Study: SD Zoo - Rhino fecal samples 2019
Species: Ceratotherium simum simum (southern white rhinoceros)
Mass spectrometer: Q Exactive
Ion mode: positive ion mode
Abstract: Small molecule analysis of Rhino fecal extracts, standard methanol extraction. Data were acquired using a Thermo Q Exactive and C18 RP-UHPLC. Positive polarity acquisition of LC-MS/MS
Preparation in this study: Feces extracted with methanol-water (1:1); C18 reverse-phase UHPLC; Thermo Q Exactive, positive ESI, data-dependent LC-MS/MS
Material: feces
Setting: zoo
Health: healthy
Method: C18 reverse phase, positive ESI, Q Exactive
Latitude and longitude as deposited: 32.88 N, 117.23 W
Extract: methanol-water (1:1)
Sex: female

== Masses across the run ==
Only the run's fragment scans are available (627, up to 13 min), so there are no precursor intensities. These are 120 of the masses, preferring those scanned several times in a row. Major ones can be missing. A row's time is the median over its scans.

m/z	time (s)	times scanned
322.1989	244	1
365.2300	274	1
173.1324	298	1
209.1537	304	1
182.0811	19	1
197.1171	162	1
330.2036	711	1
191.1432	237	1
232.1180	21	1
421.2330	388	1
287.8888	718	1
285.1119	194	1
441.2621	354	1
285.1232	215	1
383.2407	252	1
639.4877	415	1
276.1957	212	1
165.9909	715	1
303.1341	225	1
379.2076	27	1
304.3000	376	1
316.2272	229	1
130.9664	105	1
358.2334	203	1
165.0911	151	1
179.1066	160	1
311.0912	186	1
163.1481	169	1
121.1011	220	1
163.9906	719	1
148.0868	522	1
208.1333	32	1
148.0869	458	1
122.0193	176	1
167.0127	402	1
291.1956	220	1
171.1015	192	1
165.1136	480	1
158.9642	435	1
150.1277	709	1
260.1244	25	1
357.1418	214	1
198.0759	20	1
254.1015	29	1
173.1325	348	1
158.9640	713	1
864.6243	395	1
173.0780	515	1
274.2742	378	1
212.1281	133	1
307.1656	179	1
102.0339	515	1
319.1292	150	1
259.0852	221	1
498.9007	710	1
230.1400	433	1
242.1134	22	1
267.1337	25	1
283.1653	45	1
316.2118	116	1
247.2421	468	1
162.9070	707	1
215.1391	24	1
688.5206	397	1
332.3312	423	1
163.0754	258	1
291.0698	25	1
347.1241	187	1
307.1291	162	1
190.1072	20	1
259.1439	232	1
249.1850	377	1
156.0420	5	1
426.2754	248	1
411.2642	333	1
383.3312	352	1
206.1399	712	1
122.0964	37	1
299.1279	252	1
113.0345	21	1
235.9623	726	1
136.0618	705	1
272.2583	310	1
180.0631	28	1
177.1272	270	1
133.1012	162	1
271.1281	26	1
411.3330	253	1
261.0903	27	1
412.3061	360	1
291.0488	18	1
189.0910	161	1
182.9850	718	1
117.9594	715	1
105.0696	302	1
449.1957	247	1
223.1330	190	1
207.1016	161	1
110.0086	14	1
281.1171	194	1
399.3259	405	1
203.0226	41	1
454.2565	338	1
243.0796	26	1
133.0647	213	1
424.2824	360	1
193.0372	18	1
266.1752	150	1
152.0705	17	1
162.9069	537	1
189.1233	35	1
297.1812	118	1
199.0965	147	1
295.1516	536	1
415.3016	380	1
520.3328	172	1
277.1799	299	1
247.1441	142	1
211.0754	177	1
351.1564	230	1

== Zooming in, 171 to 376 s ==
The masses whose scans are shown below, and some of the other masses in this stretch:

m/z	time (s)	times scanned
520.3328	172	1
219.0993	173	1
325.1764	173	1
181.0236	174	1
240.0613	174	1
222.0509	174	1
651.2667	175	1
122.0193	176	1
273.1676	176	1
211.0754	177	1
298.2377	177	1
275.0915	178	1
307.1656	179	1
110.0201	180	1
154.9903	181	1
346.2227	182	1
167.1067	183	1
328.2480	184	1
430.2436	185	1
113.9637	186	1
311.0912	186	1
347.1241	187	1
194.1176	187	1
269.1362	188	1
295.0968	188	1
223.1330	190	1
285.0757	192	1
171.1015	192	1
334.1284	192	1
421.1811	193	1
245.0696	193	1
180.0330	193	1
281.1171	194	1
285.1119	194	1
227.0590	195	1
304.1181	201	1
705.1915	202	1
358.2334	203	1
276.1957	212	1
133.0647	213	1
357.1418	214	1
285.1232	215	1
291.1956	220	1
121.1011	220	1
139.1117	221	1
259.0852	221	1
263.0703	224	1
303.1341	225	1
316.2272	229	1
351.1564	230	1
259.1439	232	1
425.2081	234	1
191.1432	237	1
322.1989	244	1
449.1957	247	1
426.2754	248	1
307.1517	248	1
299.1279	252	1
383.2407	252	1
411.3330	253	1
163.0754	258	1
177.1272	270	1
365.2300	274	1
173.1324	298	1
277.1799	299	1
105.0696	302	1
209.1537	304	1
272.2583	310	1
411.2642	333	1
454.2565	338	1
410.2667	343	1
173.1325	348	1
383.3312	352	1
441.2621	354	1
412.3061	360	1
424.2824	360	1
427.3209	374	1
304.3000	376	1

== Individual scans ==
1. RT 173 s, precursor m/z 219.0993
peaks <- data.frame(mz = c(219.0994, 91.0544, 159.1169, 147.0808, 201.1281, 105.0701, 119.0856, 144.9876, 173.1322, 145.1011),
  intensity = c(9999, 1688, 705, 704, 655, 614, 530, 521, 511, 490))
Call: Tentative composition C11H16NaO3+.

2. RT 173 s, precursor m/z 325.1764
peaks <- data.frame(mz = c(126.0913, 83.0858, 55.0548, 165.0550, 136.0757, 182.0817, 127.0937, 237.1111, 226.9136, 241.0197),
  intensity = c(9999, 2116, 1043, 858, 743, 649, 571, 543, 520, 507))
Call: Tentative composition C16H25N2O5+. (p = 0.58).
Fragment ions: m/z 55.0548 C4H7+ | m/z 83.0858 C6H11+ | m/z 126.0913 C7H12NO+ | m/z 136.0757 C8H10NO+ | m/z 165.0550 C9H9O3+ | m/z 182.0817 C9H12NO3+

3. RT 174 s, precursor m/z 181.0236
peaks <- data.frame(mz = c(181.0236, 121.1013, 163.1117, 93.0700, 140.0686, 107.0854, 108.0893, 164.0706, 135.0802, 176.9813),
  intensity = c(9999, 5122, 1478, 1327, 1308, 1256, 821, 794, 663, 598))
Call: No confident match or formula.

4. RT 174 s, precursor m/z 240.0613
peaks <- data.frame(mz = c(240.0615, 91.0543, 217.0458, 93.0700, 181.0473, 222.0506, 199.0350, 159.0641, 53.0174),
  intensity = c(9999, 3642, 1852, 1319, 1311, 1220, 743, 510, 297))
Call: Mass differences fit H2O to 222.0506. Low-mass fragments fit 93.0700 C7H9+, 91.0543 C7H7+. Commonly read as 91.0543 (benzyl or tropylium), though other structures fit.

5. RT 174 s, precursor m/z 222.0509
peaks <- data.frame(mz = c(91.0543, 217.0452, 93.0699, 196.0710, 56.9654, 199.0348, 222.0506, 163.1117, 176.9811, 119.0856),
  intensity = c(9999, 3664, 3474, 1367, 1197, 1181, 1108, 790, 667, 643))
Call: Low-mass fragments fit 91.0543 C7H7+. Commonly read as 91.0543 (benzyl or tropylium), though other structures fit.

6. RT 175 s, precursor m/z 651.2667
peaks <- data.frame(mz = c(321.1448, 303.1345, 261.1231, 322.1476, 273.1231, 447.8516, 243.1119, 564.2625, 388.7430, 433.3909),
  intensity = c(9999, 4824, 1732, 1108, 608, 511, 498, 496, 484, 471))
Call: Tentative composition C33H39N4O10+. (p = 0.64).
Fragment ions: m/z 261.1231 C14H17N2O3+ | m/z 273.1231 C15H17N2O3+ | m/z 303.1345 C16H19N2O4+ | m/z 321.1448 C16H21N2O5+

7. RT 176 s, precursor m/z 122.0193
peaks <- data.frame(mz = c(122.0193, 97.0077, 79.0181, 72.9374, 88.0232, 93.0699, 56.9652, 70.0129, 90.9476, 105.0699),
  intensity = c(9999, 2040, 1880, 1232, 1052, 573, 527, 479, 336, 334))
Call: No confident match or formula.

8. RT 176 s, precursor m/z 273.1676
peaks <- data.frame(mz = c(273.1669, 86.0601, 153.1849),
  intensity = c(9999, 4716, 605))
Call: Ion formula C12H26NaO5+; adduct and structure open. This ion alone may not settle the call.

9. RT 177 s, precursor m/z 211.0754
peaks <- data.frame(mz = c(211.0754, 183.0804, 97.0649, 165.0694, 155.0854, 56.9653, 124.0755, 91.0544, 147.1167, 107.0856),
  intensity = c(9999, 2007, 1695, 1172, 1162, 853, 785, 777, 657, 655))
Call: Ion formula C14H11O2+; adduct and structure open.

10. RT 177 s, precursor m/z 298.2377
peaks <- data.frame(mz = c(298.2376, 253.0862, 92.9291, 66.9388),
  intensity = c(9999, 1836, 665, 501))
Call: Tentative composition C17H32NO3+. This scan alone may not settle the call.

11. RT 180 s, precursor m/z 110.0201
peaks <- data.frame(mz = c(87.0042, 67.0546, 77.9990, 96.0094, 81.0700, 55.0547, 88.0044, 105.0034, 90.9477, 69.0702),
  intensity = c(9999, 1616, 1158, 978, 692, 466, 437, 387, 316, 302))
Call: Unassigned.

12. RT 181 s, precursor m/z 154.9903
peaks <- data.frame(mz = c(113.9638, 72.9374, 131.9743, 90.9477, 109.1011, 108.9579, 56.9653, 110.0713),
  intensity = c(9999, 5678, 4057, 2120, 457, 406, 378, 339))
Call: Reads as inorganic or metal-containing ion. (p = 0.80)

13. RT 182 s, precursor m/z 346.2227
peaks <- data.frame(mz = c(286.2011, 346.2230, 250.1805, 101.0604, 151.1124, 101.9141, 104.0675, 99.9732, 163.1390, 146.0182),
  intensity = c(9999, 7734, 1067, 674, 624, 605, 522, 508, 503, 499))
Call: Ion C17H32NO6+, likely [M+H]+ of C17H31NO6; structure open. (p = 0.73).
Fragment ions: m/z 101.0604 C5H9O2+ | m/z 151.1124 C10H15O+ | m/z 250.1805 C15H24NO2+ | m/z 286.2011 C15H28NO4+ loss of C2H4O2 | m/z 346.2230 C17H32NO6+ (precursor)

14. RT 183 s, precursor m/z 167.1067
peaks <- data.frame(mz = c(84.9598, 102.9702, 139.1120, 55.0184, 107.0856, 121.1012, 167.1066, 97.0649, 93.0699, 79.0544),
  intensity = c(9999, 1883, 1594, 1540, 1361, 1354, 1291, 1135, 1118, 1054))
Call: Ion formula C10H15O2+; adduct and structure open.

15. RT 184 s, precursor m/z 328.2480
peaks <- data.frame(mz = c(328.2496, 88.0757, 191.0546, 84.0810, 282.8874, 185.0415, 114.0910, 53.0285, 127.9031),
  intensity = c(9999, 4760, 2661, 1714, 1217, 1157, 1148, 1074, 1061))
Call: Tentative composition C18H34NO4+. (p = 0.76).
Candidates for C18H33NO4 [M+H]+, with the chance of each: CCN(CC1COC2(CCC(C(C)(C)C)CC2)O1)C(O)C(C)=O, p=17% | 14-morpholin-4-yl-14-oxotetradecanoic acid, O=C(O)CCCCCCCCCCCCC(=O)N1CCOCC1, p=4% | something else, p=79%
Fragment ions: m/z 84.0810 C5H10N+ | m/z 88.0757 C4H10NO+ | m/z 114.0910 C6H12NO+ | m/z 328.2496 C18H34NO4+ (precursor)

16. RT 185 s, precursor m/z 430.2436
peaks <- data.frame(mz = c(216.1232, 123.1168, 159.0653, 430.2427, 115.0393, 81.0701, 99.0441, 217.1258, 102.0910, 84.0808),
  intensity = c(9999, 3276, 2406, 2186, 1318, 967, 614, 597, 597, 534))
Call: [M+H]+ of C21H35NO8, probably COC(=O)CCC(=O)OCCN1C(C)(C)CC(OC(=O)CCC(=O)OC)CC1(C)C. (p = 0.78).
Candidates for C21H35NO8 [M+H]+, with the chance of each: COC(=O)CCC(=O)OCCN1C(C)(C)CC(OC(=O)CCC(=O)OC)CC1(C)C, p=78% | something else, p=22%
Fragment ions: m/z 81.0701 C6H9+ | m/z 84.0808 C5H10N+ tetrahydropyridinium (piperidine type) | m/z 99.0441 C5H7O2+ | m/z 102.0910 C5H12NO+ | m/z 115.0393 C5H7O3+ (*C(=O)CCC(=O)OC) | m/z 123.1168 C9H15+ | m/z 159.0653 C7H11O4+ (*CCOC(=O)CCC(=O)OC) | m/z 216.1232 C10H18NO4+ | m/z 430.2427 C21H36NO8+ (precursor)

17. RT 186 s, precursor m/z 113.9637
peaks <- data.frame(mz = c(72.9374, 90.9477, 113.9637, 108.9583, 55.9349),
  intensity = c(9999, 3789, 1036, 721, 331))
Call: Likely iron adduct ion: FeC2H4NO+. (p = 0.97)

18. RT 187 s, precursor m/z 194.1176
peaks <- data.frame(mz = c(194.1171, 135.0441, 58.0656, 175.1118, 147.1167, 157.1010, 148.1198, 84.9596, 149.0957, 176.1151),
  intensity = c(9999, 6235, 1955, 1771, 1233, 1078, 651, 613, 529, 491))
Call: Ion C11H16NO2+, likely [M+H]+ of C11H15NO2; structure open. (p = 0.80).
Fragment ions: m/z 58.0656 C3H8N+ | m/z 135.0441 C8H7O2+ loss of C3H9N | m/z 149.0957 C10H13O+ loss of CH3NO | m/z 194.1171 C11H16NO2+ (precursor)

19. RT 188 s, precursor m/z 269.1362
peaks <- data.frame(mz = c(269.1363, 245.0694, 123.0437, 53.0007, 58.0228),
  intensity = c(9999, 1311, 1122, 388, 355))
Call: Tentative composition C12H22NaO5+. This ion alone may not settle the call.

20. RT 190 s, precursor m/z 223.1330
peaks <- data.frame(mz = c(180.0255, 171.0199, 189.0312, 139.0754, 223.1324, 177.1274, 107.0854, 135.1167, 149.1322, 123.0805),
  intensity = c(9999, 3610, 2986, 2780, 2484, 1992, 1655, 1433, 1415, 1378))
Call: Ion formula C13H19O3+; adduct and structure open. Some main peaks are unassigned, so the spectrum may be mixed.

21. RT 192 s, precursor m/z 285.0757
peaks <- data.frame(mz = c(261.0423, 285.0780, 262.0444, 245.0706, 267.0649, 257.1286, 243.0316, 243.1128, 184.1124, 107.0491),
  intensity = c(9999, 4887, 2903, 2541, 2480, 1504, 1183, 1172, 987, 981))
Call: Ion formula C16H13O5+; adduct and structure open. This scan alone may not settle the call. Some main peaks are unassigned, so the spectrum may be mixed.

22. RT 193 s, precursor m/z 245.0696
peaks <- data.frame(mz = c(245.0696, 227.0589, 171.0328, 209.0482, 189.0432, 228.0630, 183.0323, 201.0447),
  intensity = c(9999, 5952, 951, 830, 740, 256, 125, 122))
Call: Reads as metal adduct ion. (p = 0.92)

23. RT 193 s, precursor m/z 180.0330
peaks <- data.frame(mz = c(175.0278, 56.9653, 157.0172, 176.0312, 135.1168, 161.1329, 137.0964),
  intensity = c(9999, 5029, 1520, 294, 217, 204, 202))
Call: Likely calcium adduct ion: CaC7H10NO2+. (p = 0.60)

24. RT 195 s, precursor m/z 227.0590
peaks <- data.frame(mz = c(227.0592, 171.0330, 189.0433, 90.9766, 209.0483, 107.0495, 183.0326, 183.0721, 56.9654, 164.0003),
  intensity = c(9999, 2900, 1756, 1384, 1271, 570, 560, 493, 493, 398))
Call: Reads as metal adduct ion. This scan alone may not settle the call. (p = 0.95)

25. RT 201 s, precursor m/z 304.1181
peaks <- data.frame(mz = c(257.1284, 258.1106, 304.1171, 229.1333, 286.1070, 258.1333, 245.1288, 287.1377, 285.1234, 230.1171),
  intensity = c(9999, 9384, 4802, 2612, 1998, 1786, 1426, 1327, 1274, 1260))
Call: Mass differences fit H2O to 286.1070, C2H2O3 to 230.1171.

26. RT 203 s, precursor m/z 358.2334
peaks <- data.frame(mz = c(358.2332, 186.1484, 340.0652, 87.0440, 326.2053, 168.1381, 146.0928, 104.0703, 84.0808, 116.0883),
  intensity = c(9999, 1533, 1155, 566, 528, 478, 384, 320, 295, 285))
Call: Tentative composition C17H32N3O5+. This scan alone may not settle the call. (p = 0.79).
Fragment ions: m/z 84.0808 C5H10N+ | m/z 87.0440 C4H7O2+ | m/z 104.0703 C4H10NO2+ | m/z 146.0928 C5H12N3O2+ | m/z 168.1381 C10H18NO+ | m/z 186.1484 C10H20NO2+ | m/z 358.2332 C17H32N3O5+ (precursor)

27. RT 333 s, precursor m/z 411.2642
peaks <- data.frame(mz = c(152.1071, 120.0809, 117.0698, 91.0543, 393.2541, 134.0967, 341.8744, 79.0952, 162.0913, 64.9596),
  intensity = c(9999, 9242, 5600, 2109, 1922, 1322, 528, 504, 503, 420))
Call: Ion C25H35N2O3+, likely [M+H]+ of C25H34N2O3; structure open. (p = 0.99).
Candidates for C25H34N2O3 [M+H]+, with the chance of each: CCCCCCC(=O)NC(Cc1ccccc1)C(=O)NC(CO)Cc1ccccc1 (in silico), p=18% | something else, p=82%
Fragment ions: m/z 91.0543 C7H7+ | m/z 117.0698 C9H9+ | m/z 120.0809 C8H10N+ | m/z 134.0967 C9H12N+ | m/z 152.1071 C9H14NO+ | m/z 162.0913 C10H12NO+ | m/z 393.2541 C25H33N2O2+ loss of H2O

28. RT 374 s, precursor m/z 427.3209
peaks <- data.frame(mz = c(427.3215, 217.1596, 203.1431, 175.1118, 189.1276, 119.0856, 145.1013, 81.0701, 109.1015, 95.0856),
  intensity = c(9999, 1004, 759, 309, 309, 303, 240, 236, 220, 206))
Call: Tentative composition C28H43O3+. (p = 0.85).
Fragment ions: m/z 81.0701 C6H9+ | m/z 95.0856 C7H11+ | m/z 109.1015 C8H13+ | m/z 119.0856 C9H11+ | m/z 145.1013 C11H13+ | m/z 175.1118 C12H15O+ | m/z 189.1276 C13H17O+ | m/z 203.1431 C14H19O+ | m/z 217.1596 C15H21O+ | m/z 427.3215 C28H43O3+ (precursor)

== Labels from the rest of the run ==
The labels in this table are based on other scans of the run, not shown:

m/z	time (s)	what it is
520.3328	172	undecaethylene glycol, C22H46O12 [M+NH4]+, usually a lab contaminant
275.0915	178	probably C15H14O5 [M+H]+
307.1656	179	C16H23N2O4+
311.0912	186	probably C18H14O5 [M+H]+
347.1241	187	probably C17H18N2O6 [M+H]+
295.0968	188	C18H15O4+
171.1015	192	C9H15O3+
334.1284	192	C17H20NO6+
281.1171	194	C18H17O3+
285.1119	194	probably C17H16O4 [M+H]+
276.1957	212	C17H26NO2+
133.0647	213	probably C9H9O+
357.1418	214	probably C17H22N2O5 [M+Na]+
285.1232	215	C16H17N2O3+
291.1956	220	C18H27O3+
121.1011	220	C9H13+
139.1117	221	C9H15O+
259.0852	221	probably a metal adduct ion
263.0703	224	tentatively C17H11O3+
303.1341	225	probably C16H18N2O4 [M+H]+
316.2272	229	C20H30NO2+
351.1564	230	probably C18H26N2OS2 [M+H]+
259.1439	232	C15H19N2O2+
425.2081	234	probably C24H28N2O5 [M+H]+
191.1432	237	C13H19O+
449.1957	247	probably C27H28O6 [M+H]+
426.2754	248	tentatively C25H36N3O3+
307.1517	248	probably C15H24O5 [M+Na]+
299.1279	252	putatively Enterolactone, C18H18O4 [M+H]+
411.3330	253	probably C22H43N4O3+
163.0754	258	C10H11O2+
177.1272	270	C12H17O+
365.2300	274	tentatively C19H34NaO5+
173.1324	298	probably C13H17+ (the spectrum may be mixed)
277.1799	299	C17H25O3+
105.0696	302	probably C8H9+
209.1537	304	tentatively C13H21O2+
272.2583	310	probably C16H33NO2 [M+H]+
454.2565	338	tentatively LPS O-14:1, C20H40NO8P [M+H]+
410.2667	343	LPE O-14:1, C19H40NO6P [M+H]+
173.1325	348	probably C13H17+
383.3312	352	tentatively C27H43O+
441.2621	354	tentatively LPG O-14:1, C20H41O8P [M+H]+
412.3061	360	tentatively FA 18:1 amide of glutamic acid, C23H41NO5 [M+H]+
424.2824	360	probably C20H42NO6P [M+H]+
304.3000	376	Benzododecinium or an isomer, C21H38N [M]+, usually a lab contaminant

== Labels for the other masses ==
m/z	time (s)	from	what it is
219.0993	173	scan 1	tentatively C11H16NaO3+
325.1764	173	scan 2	tentatively C16H25N2O5+
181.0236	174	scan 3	not assigned
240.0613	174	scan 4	not assigned
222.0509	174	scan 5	not assigned
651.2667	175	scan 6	tentatively C33H39N4O10+
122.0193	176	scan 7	not assigned
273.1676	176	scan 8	probably C12H26NaO5+
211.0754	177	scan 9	probably C14H11O2+
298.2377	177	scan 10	tentatively C17H32NO3+
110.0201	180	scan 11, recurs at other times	not assigned (perhaps background, or a peak's tail)
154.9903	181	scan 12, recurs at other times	probably an inorganic or metal-containing ion (perhaps background, or a peak's tail)
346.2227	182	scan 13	probably C17H31NO6 [M+H]+
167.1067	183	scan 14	probably C10H15O2+
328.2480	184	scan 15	tentatively C18H34NO4+
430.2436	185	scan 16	likely COC(=O)CCC(=O)OCCN1C(C)(C)CC(OC(=O)CCC(=O)OC)CC1(C)C, C21H35NO8 [M+H]+, usually a lab contaminant
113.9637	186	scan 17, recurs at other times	probably an iron adduct ion (perhaps background, or a peak's tail)
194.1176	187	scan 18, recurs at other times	probably C11H15NO2 [M+H]+ (perhaps background, or a peak's tail)
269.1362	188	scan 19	tentatively C12H22NaO5+
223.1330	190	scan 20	probably C13H19O3+ (the spectrum may be mixed)
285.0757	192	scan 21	probably C16H13O5+ (the spectrum may be mixed)
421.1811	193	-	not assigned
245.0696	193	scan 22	probably a metal adduct ion
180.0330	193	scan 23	probably a calcium adduct ion
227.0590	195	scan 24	probably a metal adduct ion
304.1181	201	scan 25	not assigned
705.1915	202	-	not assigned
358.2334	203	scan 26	tentatively C17H32N3O5+
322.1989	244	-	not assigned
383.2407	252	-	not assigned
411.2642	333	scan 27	probably C25H34N2O3 [M+H]+
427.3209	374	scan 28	tentatively C28H43O3+